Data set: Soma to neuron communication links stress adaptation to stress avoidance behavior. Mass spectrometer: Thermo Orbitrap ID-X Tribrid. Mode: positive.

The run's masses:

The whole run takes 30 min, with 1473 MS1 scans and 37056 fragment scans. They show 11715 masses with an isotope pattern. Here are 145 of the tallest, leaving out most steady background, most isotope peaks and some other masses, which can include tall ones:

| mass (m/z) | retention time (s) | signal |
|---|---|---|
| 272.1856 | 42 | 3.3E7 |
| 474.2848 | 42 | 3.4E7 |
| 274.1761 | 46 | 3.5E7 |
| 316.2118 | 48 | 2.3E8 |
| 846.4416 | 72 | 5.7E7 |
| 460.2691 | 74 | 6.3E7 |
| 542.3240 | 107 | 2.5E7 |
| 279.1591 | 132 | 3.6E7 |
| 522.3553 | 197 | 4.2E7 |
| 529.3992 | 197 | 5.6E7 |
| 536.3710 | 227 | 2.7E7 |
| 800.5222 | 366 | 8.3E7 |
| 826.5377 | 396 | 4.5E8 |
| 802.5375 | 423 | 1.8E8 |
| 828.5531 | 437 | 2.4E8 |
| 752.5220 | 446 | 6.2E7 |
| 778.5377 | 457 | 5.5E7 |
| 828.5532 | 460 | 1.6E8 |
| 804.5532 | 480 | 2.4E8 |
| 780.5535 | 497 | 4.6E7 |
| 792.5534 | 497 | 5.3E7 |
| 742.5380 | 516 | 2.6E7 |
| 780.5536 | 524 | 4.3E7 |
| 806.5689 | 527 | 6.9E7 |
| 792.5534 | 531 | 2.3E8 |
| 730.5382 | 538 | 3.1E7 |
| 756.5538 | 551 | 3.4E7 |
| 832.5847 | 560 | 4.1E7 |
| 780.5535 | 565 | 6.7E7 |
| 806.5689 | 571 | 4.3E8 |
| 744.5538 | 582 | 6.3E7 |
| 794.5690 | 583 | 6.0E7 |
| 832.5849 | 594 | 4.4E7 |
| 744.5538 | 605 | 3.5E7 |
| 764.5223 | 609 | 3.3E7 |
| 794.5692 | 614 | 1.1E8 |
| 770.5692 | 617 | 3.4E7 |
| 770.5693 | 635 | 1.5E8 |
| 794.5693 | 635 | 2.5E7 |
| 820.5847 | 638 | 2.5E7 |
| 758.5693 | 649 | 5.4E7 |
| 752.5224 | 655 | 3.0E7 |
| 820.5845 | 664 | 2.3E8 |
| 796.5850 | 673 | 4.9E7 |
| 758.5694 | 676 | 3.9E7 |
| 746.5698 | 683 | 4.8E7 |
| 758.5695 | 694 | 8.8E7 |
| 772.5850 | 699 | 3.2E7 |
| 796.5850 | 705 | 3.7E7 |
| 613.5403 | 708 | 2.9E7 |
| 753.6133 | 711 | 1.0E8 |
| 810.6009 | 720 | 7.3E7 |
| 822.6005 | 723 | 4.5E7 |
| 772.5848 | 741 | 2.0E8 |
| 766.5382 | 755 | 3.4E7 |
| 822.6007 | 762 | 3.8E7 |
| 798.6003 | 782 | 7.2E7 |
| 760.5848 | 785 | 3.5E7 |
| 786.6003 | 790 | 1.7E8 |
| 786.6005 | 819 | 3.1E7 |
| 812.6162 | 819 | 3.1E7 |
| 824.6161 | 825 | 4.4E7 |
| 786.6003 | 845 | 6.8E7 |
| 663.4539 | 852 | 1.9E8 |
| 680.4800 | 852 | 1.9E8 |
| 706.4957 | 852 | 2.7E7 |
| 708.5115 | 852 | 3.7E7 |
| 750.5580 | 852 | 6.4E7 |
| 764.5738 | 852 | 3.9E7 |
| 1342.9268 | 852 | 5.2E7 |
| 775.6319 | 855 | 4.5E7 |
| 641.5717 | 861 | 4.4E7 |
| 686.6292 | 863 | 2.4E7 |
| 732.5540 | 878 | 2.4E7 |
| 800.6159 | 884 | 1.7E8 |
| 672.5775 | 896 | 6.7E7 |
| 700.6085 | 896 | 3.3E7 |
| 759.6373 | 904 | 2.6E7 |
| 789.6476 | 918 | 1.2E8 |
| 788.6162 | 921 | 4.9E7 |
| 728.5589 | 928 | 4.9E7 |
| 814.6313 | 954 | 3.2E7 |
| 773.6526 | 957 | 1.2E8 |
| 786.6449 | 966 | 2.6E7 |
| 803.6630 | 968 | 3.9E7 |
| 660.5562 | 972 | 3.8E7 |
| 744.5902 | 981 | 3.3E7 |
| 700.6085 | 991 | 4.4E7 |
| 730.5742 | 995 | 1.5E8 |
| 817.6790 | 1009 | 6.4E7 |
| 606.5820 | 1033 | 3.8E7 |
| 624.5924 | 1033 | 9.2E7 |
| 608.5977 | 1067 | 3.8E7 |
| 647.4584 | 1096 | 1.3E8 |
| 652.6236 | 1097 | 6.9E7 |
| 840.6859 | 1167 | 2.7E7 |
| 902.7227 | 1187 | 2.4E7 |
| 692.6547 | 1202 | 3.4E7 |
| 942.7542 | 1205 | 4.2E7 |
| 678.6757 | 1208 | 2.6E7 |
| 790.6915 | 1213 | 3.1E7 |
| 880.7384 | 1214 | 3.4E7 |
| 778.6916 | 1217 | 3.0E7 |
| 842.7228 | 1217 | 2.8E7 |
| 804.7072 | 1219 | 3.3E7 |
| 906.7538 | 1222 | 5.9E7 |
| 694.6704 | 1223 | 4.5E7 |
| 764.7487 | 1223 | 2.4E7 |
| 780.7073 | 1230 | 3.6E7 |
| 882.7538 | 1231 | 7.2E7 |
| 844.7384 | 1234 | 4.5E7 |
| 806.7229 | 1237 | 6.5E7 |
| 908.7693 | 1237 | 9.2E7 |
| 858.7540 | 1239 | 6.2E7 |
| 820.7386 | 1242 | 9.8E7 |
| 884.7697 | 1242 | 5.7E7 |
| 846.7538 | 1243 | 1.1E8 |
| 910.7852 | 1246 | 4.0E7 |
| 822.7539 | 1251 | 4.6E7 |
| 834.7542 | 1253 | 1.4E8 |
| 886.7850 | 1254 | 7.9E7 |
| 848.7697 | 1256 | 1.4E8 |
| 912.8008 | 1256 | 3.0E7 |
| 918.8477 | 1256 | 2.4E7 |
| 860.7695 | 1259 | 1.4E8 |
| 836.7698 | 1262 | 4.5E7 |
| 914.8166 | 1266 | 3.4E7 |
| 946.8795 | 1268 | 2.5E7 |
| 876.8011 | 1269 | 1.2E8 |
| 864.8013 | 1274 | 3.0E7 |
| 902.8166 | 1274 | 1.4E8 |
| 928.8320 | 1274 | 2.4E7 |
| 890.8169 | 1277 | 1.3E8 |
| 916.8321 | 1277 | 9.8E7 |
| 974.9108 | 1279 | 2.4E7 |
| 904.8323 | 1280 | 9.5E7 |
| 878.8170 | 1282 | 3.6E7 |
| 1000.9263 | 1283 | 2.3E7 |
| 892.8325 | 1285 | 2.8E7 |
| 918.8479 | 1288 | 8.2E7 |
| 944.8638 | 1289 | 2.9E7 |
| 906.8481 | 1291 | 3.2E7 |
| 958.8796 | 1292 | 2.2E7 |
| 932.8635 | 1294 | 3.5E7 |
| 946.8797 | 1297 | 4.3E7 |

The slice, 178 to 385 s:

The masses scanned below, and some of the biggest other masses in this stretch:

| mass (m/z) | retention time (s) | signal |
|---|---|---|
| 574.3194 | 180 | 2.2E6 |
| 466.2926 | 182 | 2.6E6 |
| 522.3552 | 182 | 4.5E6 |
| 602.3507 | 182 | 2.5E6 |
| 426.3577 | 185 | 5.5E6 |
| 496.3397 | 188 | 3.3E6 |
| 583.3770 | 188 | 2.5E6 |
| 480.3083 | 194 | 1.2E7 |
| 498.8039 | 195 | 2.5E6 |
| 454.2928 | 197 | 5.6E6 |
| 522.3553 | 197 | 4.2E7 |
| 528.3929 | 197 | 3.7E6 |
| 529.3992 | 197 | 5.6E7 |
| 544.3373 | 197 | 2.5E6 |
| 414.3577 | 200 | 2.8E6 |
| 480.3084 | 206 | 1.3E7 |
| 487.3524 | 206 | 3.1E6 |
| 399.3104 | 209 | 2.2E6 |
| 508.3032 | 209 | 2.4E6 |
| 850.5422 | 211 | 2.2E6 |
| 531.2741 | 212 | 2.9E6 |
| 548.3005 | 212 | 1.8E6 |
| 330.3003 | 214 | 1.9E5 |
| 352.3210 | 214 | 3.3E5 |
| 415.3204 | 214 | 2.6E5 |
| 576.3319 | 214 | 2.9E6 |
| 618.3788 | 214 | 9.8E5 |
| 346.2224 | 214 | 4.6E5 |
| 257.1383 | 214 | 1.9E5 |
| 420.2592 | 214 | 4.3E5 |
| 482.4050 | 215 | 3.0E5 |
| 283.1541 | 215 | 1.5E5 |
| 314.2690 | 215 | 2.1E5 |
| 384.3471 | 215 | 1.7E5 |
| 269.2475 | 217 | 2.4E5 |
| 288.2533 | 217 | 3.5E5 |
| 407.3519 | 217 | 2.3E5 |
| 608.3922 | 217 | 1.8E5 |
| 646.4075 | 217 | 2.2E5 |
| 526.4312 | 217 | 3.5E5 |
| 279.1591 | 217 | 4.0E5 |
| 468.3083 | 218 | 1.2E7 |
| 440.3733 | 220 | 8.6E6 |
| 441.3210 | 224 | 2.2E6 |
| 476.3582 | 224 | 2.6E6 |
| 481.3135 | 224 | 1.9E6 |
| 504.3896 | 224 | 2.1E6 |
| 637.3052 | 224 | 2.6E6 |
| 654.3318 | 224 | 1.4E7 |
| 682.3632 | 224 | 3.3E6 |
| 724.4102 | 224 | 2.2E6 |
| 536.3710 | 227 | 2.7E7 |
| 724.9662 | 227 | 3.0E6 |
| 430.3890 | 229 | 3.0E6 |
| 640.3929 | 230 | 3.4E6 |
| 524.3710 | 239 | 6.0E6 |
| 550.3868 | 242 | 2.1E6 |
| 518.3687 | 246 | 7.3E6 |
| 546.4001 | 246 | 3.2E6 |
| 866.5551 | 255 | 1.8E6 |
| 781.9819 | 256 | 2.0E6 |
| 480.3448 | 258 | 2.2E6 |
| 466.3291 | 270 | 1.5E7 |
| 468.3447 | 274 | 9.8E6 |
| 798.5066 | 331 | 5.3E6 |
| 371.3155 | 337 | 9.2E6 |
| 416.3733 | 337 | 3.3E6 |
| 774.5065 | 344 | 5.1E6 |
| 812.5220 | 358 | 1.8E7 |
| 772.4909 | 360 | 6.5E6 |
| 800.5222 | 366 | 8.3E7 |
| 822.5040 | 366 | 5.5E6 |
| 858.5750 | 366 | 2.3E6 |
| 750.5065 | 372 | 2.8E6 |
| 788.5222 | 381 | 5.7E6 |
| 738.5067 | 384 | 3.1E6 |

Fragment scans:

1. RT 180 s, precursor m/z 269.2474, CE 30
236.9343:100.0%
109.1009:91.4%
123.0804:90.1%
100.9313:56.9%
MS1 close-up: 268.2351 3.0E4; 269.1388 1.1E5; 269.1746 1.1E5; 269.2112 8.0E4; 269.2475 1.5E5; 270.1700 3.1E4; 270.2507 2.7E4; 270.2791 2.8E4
The ion is C17H33O2+. A better scan would help confirm this. The spectrum may be mixed.
Annotated peaks:
  123.0804 C8H11O+
  109.1009 C8H13+ (loss of C9H20O2)

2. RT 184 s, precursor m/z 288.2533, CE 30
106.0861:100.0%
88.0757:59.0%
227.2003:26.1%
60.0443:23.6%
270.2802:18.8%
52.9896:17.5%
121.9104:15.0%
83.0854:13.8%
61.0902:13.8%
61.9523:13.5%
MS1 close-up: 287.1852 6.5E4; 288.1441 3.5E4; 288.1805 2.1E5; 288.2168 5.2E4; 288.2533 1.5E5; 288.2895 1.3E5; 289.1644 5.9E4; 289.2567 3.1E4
[M+H]+ of C16H33NO3: Lauryl diethanolamide, CCCCCCCCCCCC(=O)N(CCO)CCO, or an isomer much like it. Likely class: Fatty Acyls.
Structure candidates for C16H33NO3 [M+H]+, most likely first:
  Lauryl diethanolamide, CCCCCCCCCCCC(=O)N(CCO)CCO (15%)
  not listed (85%)
Annotated peaks:
  227.2003 C14H27O2+ (loss of C2H7NO)
  106.0861 C4H12NO2+ (loss of C12H22O)
  88.0757 C4H10NO+
  83.0854 C6H11+
  60.0443 C2H6NO+

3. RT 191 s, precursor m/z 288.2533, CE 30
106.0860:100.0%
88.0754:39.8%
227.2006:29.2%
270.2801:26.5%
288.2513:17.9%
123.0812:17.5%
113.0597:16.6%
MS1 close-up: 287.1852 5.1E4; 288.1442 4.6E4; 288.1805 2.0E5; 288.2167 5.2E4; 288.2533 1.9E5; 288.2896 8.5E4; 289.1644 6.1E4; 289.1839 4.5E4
[M+H]+ of C16H33NO3: Lauryl diethanolamide, CCCCCCCCCCCC(=O)N(CCO)CCO, or an isomer much like it. Likely class: Fatty Acyls.
Structure candidates for C16H33NO3 [M+H]+, most likely first:
  Lauryl diethanolamide, CCCCCCCCCCCC(=O)N(CCO)CCO (15%)
  not listed (85%)
Annotated peaks:
  288.2513 precursor
  227.2006 C14H27O2+ (loss of C2H7NO)
  123.0812 C8H11O+
  113.0597 C6H9O2+
  106.0860 C4H12NO2+ (loss of C12H22O)
  88.0754 C4H10NO+

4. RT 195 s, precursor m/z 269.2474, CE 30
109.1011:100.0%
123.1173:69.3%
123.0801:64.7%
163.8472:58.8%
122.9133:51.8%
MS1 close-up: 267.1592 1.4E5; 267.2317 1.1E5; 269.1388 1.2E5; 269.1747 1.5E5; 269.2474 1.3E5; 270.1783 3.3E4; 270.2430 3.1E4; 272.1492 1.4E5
The ion is C17H33O2+.
Structure candidates for C17H32O2 [M+H]+, most likely first:
  2,4-Heptadecanedione, CCCCCCCCCCCCCC(=O)CC(C)=O (9%)
  4-[3-(4-hydroxycyclohexyl)pentan-3-yl]cyclohexan-1-ol, CCC(CC)(C1CCC(O)CC1)C1CCC(O)CC1 (4%)
  CC1(O)CCC(C(C)(C)C2CCC(C)(O)CC2)CC1 (3%)
  not listed (84%)
Annotated peaks:
  123.1173 C9H15+ (loss of C8H18O2)
  123.0801 C8H11O+
  109.1011 C8H13+ (loss of C9H20O2)

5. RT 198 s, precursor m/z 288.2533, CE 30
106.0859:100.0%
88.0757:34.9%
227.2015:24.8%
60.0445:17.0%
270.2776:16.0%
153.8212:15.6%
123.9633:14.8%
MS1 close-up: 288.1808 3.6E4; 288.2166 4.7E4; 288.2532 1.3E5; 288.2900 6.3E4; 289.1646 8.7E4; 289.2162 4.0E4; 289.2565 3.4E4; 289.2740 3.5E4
[M+H]+ of C16H33NO3: Lauryl diethanolamide, CCCCCCCCCCCC(=O)N(CCO)CCO, or an isomer much like it. Likely class: Fatty Acyls.
Structure candidates for C16H33NO3 [M+H]+, most likely first:
  Lauryl diethanolamide, CCCCCCCCCCCC(=O)N(CCO)CCO (15%)
  not listed (85%)
Annotated peaks:
  106.0859 C4H12NO2+ (loss of C12H22O)
  88.0757 C4H10NO+
  60.0445 C2H6NO+

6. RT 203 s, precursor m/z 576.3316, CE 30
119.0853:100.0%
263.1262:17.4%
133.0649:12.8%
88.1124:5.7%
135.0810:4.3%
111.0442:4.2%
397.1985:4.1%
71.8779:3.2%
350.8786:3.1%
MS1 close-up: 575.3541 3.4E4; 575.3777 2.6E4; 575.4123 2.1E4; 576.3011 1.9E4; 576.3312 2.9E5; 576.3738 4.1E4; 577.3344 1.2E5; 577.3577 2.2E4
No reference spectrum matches. No confident formula. Small ions: 119.0853 C9H11+, 88.1124 C5H14N+.

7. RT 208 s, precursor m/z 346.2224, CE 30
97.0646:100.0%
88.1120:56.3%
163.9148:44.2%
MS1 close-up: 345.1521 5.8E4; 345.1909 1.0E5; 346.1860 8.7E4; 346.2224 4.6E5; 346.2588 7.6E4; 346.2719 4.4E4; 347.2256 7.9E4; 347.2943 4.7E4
Best ion formula, uncertain: C17H32NO6+.
Annotated peaks:
  97.0646 C6H9O+
  88.1120 C5H14N+

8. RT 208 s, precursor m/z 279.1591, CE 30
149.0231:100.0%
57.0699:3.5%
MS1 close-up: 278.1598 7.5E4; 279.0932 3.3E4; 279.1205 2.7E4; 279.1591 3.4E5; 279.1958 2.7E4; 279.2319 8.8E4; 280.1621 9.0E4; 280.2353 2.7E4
The ion is C16H23O4+. Likely class: Benzene and substituted derivatives. A better scan would help confirm this.
Structure candidates for C16H22O4 [M+H]+, most likely first:
  Dibutyl phthalate, CCCCOC(=O)c1ccccc1C(=O)OCCCC (29%)
  Diisobutyl phthalate, CC(C)COC(=O)c1ccccc1C(=O)OCC(C)C (5%)
  not listed (66%)
Annotated peaks:
  149.0231 C8H5O3+ (loss of C8H18O)

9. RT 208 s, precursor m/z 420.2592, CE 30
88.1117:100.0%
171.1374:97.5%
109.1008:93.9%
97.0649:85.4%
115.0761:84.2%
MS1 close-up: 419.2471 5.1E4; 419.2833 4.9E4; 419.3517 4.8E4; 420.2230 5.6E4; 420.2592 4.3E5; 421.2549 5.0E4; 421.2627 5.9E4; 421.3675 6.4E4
Best ion formula, uncertain: C20H38NO8+.
Annotated peaks:
  171.1374 C10H19O2+
  115.0761 C6H11O2+
  109.1008 C8H13+
  97.0649 C6H9O+
  88.1117 C5H14N+

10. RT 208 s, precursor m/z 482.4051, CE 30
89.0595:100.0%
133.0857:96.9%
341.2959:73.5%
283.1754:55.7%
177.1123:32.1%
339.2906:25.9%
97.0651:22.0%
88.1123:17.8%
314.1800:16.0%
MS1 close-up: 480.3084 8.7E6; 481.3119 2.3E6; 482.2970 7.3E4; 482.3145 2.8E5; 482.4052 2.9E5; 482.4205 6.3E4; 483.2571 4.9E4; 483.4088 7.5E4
[M+NH4]+ of C25H52O7; a weak lead is CCCCCCCCCCCCCOCCOCCOCCOCCOCCOCCO or something close to it. Likely class: Organooxygen compounds. The spectrum may be mixed.
Structure candidates for C25H52O7 [M+NH4]+, most likely first:
  CCCCCCCCCCCCCOCCOCCOCCOCCOCCOCCO (30%)
  CCCCCCCCCCCC(C)OCCOCCOCCOCCOCCOCCO (in silico) (7%)
  not listed (63%)
Annotated peaks:
  283.1754 C12H27O7+ (loss of C13H29N)
  97.0651 C6H9O+

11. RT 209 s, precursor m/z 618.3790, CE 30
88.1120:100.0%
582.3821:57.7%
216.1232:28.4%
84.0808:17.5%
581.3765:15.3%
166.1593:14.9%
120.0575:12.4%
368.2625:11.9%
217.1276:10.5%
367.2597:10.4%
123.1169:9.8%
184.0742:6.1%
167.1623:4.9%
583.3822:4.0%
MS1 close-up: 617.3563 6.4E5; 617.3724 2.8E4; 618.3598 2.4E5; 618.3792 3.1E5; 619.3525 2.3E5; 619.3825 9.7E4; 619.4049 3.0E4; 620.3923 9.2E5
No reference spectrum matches. No confident formula. Small ions: 123.1169 C9H15+, 88.1120 C5H14N+, 84.0808 C5H10N+. Possible markers: 84.0808 (lysine or pipecolate immonium).

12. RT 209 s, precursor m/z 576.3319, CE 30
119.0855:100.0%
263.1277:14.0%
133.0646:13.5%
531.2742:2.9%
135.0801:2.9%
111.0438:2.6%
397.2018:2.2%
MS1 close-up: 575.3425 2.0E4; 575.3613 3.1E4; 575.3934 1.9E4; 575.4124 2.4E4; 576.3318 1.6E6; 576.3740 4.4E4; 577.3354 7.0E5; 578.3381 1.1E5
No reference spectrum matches. Candidate ion formulas, none certain: C35H46NO6+ 0.88. Assuming C35H46NO6+: assigned product ions: 263.1277 C15H19O4+, 133.0646 C9H9O+, 119.0855 C9H11+.

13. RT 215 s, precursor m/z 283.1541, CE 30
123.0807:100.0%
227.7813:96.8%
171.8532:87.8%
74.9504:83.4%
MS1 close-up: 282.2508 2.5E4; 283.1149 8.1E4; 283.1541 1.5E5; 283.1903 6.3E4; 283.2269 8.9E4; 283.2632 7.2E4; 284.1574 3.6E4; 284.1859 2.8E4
Best ion formula, uncertain: C15H23O5+. A better scan would help confirm this. Much of the strong signal is not assigned to this ion. The spectrum may be mixed.

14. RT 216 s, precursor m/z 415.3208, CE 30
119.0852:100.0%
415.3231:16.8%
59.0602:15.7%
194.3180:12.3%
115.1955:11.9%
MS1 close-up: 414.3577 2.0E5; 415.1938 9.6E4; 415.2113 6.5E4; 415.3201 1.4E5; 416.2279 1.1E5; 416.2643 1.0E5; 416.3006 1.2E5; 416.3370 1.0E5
The ion is C27H43O3+. Likely class: Steroids and steroid derivatives. A better scan would help confirm this. The spectrum may be mixed.
Structure candidates, most likely first:
  CC(C)=CCCC(C)C1CCC2C1(C)CCC1C23C=CC2(CC(O)CCC12C)OO3 as [M+H]+ (14%)
  3beta,5alpha-dihydroxycholesta-7,9(11)-dien-6-one, CC(C)CCCC(C)C1CCC2C3=CC(=O)C4(O)CC(O)CCC4(C)C3=CCC21C as [M+H]+ (5%)
  CCC1C(O)C2C(CC(O)C3(C)C(C(C)CC(C)C(=O)O)CCC23)C2(C)CCC(O)CC12 as [M+H-2H2O]+ (4%)
  CC(C)C(C)C=CCC1CCC2C1(C)CCC1C23C=CC2(CC(O)CCC12C)OO3 as [M+H]+ (3%)
  not listed (74%)
Annotated peaks:
  415.3231 precursor
  119.0852 C9H11+

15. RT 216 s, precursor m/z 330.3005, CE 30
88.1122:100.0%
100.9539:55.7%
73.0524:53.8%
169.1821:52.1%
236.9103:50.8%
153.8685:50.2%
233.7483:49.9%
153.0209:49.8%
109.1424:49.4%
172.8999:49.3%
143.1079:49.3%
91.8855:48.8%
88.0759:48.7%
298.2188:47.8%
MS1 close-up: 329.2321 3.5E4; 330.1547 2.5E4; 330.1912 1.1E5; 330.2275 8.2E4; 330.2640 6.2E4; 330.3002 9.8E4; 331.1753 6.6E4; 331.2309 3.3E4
Best ion formula, uncertain: C19H40NO3+. Much of the strong signal is not assigned to this ion. The spectrum may be mixed.

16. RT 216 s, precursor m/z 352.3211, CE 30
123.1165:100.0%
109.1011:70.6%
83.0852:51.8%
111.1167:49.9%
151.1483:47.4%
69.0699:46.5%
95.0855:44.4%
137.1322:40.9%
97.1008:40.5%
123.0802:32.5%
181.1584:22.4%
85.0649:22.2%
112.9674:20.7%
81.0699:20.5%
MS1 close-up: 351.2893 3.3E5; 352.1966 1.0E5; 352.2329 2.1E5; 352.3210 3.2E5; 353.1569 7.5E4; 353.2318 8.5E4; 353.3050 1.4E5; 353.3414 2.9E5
Ion C22H42NO2+, likely [M+NH4]+ of C22H38O2; structure open. The spectrum may be mixed.
Annotated peaks:
  181.1584 C12H21O+ (loss of C10H21NO)
  151.1483 C11H19+
  137.1322 C10H17+
  123.1165 C9H15+
  123.0802 C8H11O+
  111.1167 C8H15+
  109.1011 C8H13+
  97.1008 C7H13+
  95.0855 C7H11+
  85.0649 C5H9O+
  83.0852 C6H11+
  81.0699 C6H9+
  69.0699 C5H9+

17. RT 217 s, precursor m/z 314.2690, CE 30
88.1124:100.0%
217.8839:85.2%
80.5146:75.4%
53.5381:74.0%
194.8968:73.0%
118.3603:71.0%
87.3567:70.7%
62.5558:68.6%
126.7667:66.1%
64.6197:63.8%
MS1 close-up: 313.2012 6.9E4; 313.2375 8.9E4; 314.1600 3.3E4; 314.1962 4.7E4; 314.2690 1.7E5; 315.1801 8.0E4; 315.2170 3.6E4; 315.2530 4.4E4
The ion is C18H36NO3+. Much of the strong signal is not assigned to this ion.

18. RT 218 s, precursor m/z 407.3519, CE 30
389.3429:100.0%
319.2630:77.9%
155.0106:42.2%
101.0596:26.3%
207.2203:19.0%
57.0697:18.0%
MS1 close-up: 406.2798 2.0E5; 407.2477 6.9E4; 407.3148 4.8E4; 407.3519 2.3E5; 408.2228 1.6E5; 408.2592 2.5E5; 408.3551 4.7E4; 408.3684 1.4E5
Best ion formula, uncertain: C26H47O3+. A better scan would help confirm this.

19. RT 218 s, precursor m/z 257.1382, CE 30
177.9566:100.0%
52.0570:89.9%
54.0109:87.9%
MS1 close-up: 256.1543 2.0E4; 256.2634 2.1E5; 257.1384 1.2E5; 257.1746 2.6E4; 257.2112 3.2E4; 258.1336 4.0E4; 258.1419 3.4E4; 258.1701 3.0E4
Best ion formula, uncertain: C13H21O5+. Another ion of the same compound would help confirm this.

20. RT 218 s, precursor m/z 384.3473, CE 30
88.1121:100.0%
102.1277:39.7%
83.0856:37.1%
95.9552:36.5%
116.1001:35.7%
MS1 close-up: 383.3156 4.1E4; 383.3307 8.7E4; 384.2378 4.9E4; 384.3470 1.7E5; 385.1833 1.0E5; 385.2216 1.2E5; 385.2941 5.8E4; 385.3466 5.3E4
The ion is C23H46NO3+.
Structure candidates for C23H45NO3 [M+H]+, most likely first:
  18-oxo-18-(pentylamino)octadecanoic acid, CCCCCNC(=O)CCCCCCCCCCCCCCCCC(=O)O (26%)
  not listed (74%)
Annotated peaks:
  102.1277 C6H16N+
  88.1121 C5H14N+
  83.0856 C6H11+

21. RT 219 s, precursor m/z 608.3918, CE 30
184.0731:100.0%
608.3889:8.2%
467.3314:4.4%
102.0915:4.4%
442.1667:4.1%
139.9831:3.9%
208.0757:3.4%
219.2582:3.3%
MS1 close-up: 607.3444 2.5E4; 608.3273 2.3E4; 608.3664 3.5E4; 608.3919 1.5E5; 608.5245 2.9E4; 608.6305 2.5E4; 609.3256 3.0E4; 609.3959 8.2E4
Tentatively the lipid PC 22:1;O (C30H59NO9P, [M]+).
Annotated peaks:
  608.3889 precursor
  184.0731 C5H15NO4P+
  102.0915 C5H12NO+

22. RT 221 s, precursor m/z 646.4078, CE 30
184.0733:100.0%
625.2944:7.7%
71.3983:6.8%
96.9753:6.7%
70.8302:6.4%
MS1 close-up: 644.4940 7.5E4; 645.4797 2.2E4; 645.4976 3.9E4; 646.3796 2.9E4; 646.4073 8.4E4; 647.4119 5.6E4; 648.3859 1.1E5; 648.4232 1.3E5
Best ion formula, uncertain: C33H61NO9P+.
Annotated peaks:
  184.0733 C5H15NO4P+

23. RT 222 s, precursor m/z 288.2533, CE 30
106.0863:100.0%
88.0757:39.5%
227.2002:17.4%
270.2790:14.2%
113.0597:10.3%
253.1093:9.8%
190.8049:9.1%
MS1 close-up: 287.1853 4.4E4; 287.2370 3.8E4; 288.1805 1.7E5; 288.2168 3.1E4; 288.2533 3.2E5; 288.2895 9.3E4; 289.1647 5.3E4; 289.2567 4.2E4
[M+H]+ of C16H33NO3: Lauryl diethanolamide, CCCCCCCCCCCC(=O)N(CCO)CCO, or an isomer much like it. Likely class: Fatty Acyls.
Structure candidates for C16H33NO3 [M+H]+, most likely first:
  Lauryl diethanolamide, CCCCCCCCCCCC(=O)N(CCO)CCO (16%)
  not listed (84%)
Annotated peaks:
  227.2002 C14H27O2+ (loss of C2H7NO)
  113.0597 C6H9O2+
  106.0863 C4H12NO2+ (loss of C12H22O)
  88.0757 C4H10NO+

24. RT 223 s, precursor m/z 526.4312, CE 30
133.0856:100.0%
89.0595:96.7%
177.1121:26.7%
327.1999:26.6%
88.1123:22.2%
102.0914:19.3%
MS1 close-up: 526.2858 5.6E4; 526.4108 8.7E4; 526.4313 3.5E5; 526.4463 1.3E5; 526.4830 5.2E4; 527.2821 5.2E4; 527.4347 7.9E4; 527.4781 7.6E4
The ion is C27H60NO8+. Likely class: Organooxygen compounds.
Annotated peaks:
  327.1999 C14H31O8+ (loss of C13H29N)

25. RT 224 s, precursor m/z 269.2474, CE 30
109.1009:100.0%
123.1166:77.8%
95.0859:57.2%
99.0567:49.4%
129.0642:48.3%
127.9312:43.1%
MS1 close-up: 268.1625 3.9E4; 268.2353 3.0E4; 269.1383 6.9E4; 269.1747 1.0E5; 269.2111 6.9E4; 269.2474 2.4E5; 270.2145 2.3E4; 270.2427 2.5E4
The ion is C17H33O2+.
Annotated peaks:
  123.1166 C9H15+ (loss of C8H18O2)
  109.1009 C8H13+ (loss of C9H20O2)
  95.0859 C7H11+ (loss of C10H22O2)

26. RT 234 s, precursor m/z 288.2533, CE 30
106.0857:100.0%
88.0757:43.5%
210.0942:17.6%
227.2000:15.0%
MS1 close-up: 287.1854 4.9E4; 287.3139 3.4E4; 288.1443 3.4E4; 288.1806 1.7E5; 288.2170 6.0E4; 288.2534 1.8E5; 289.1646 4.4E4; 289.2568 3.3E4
[M+H]+ of C16H33NO3: Lauryl diethanolamide, CCCCCCCCCCCC(=O)N(CCO)CCO, or an isomer much like it. Likely class: Fatty Acyls.
Structure candidates for C16H33NO3 [M+H]+, most likely first:
  Lauryl diethanolamide, CCCCCCCCCCCC(=O)N(CCO)CCO (16%)
  not listed (84%)
Annotated peaks:
  227.2000 C14H27O2+ (loss of C2H7NO)
  106.0857 C4H12NO2+ (loss of C12H22O)
  88.0757 C4H10NO+

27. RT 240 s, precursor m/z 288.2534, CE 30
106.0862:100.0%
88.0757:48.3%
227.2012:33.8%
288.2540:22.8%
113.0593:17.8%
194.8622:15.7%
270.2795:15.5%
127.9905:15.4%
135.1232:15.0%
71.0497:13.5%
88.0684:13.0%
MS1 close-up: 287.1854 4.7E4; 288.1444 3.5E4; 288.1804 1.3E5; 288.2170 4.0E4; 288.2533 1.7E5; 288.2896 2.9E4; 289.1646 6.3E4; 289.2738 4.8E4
[M+H]+ of C16H33NO3: Lauryl diethanolamide, CCCCCCCCCCCC(=O)N(CCO)CCO, or an isomer much like it. Likely class: Fatty Acyls.
Structure candidates for C16H33NO3 [M+H]+, most likely first:
  Lauryl diethanolamide, CCCCCCCCCCCC(=O)N(CCO)CCO (15%)
  not listed (85%)
Annotated peaks:
  288.2540 precursor
  113.0593 C6H9O2+
  106.0862 C4H12NO2+ (loss of C12H22O)
  88.0757 C4H10NO+
  71.0497 C4H7O+

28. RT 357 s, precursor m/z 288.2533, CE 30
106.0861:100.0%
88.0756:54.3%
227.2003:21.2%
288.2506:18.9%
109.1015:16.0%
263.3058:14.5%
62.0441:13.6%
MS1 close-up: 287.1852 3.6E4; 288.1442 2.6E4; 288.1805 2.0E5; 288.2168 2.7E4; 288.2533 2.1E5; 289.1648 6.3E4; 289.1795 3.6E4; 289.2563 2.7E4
[M+H]+ of C16H33NO3: Lauryl diethanolamide, CCCCCCCCCCCC(=O)N(CCO)CCO, or an isomer much like it. Likely class: Fatty Acyls.
Structure candidates for C16H33NO3 [M+H]+, most likely first:
  Lauryl diethanolamide, CCCCCCCCCCCC(=O)N(CCO)CCO (16%)
  not listed (84%)
Annotated peaks:
  288.2506 precursor
  227.2003 C14H27O2+ (loss of C2H7NO)
  109.1015 C8H13+
  106.0861 C4H12NO2+ (loss of C12H22O)
  88.0756 C4H10NO+

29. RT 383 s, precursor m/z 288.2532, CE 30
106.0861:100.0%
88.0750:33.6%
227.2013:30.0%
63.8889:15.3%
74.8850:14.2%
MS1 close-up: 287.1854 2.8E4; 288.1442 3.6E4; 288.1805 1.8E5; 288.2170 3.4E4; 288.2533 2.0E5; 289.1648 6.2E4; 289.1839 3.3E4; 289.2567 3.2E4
[M+H]+ of C16H33NO3: Lauryl diethanolamide, CCCCCCCCCCCC(=O)N(CCO)CCO, or an isomer much like it. Likely class: Fatty Acyls.
Structure candidates for C16H33NO3 [M+H]+, most likely first:
  Lauryl diethanolamide, CCCCCCCCCCCC(=O)N(CCO)CCO (16%)
  not listed (84%)
Annotated peaks:
  106.0861 C4H12NO2+ (loss of C12H22O)
  88.0750 C4H10NO+

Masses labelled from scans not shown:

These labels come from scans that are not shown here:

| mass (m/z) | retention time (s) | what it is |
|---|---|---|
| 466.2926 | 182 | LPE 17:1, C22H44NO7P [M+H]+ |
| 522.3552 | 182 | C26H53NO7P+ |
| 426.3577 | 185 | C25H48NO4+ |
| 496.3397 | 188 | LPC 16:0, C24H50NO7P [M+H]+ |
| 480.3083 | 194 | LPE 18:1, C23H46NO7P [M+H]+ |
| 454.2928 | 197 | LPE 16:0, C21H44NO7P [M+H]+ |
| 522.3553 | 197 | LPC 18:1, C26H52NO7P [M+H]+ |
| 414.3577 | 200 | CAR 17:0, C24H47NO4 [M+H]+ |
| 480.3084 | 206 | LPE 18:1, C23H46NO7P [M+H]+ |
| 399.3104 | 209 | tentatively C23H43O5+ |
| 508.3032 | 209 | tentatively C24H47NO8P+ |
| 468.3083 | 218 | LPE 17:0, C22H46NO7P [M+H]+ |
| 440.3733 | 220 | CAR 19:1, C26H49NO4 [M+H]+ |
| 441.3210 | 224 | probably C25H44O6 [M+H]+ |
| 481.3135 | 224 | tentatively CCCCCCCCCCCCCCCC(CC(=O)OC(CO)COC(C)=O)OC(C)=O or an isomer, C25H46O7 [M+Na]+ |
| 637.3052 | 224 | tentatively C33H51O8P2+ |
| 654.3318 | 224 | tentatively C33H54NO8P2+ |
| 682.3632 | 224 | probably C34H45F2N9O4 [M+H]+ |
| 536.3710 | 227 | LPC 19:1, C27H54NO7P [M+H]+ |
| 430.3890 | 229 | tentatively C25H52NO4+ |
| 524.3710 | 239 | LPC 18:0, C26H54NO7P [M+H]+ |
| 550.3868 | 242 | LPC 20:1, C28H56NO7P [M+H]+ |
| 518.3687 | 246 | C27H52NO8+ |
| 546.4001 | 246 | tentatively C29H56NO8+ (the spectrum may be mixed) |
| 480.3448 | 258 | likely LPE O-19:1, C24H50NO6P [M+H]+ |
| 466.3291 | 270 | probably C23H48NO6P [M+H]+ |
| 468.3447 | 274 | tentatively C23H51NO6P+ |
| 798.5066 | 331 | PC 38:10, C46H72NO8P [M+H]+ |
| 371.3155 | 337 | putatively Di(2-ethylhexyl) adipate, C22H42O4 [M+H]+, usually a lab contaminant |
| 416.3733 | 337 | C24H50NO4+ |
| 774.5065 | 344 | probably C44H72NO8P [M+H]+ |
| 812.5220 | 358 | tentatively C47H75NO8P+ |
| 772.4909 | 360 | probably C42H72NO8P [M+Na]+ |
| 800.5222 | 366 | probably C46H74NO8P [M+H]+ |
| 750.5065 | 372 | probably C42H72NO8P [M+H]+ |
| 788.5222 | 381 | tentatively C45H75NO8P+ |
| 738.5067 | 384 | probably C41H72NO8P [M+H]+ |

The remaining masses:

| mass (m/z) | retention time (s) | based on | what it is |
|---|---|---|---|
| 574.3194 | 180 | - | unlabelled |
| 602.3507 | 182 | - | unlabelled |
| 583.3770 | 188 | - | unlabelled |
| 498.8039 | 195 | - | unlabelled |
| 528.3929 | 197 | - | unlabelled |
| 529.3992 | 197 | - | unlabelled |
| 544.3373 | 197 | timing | probably [M+Na]+ of the molecule that gives 522.3553 (LPC 18:1) |
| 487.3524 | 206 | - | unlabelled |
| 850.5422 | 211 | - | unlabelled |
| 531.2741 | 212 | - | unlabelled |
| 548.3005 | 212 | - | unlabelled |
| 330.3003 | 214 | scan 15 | tentatively C19H40NO3+ (the spectrum may be mixed) |
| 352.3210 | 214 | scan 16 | probably C22H38O2 [M+NH4]+ (the spectrum may be mixed) |
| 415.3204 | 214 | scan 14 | probably C27H43O3+ (the spectrum may be mixed) |
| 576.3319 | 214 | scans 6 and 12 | unlabelled |
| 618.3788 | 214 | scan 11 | unlabelled |
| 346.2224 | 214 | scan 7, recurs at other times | tentatively C17H32NO6+ (perhaps background, or a peak's tail) |
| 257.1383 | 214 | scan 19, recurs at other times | tentatively C13H21O5+ (perhaps background, or a peak's tail) |
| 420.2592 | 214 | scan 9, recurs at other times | tentatively C20H38NO8+ (perhaps background, or a peak's tail) |
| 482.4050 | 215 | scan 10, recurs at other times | tentatively CCCCCCCCCCCCCOCCOCCOCCOCCOCCOCCO or an isomer, C25H52O7 [M+NH4]+ (the spectrum may be mixed), usually a lab contaminant (perhaps background, or a peak's tail) |
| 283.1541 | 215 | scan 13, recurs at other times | tentatively C15H23O5+ (the spectrum may be mixed) (perhaps background, or a peak's tail) |
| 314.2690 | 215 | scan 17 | probably C18H36NO3+ (the spectrum may be mixed) |
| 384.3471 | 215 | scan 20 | C23H46NO3+ |
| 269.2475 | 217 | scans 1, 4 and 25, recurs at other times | probably C17H33O2+ (the spectrum may be mixed) (perhaps background, or a peak's tail) |
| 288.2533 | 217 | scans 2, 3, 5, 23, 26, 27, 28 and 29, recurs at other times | Lauryl diethanolamide or an isomer, C16H33NO3 [M+H]+, usually a lab contaminant (perhaps background, or a peak's tail) |
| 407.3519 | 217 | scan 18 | tentatively C26H47O3+ |
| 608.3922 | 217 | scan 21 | tentatively PC 22:1;O, C30H59NO9P [M]+ |
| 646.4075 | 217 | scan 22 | tentatively C33H61NO9P+ |
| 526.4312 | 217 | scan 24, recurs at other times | C27H60NO8+ (perhaps background, or a peak's tail) |
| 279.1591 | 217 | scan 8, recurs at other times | probably C16H23O4+ (perhaps background, or a peak's tail) |
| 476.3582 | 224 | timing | probably [M+NH4]+ of the molecule that gives 481.3135 (C25H46O7) |
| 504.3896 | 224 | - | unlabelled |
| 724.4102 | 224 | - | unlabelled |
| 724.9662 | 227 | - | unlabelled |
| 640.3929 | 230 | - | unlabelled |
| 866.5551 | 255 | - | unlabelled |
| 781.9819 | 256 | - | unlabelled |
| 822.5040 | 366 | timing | probably [M+Na]+ of the molecule that gives 800.5222 (C46H74NO8P) |
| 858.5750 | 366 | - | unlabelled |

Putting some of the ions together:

- At 197 s, 2 masses probably come from one molecule, LPC 18:1 (C26H52NO7P): 522.3553 [M+H]+ and 544.3373 [M+Na]+.
- At 224 s, 2 masses probably come from one molecule, tentatively CCCCCCCCCCCCCCCC(CC(=O)OC(CO)COC(C)=O)OC(C)=O or an isomer (C25H46O7): 481.3135 [M+Na]+ and 476.3582 [M+NH4]+.
- At 366 s, 2 masses probably come from one molecule, C46H74NO8P: 800.5222 [M+H]+ and 822.5040 [M+Na]+.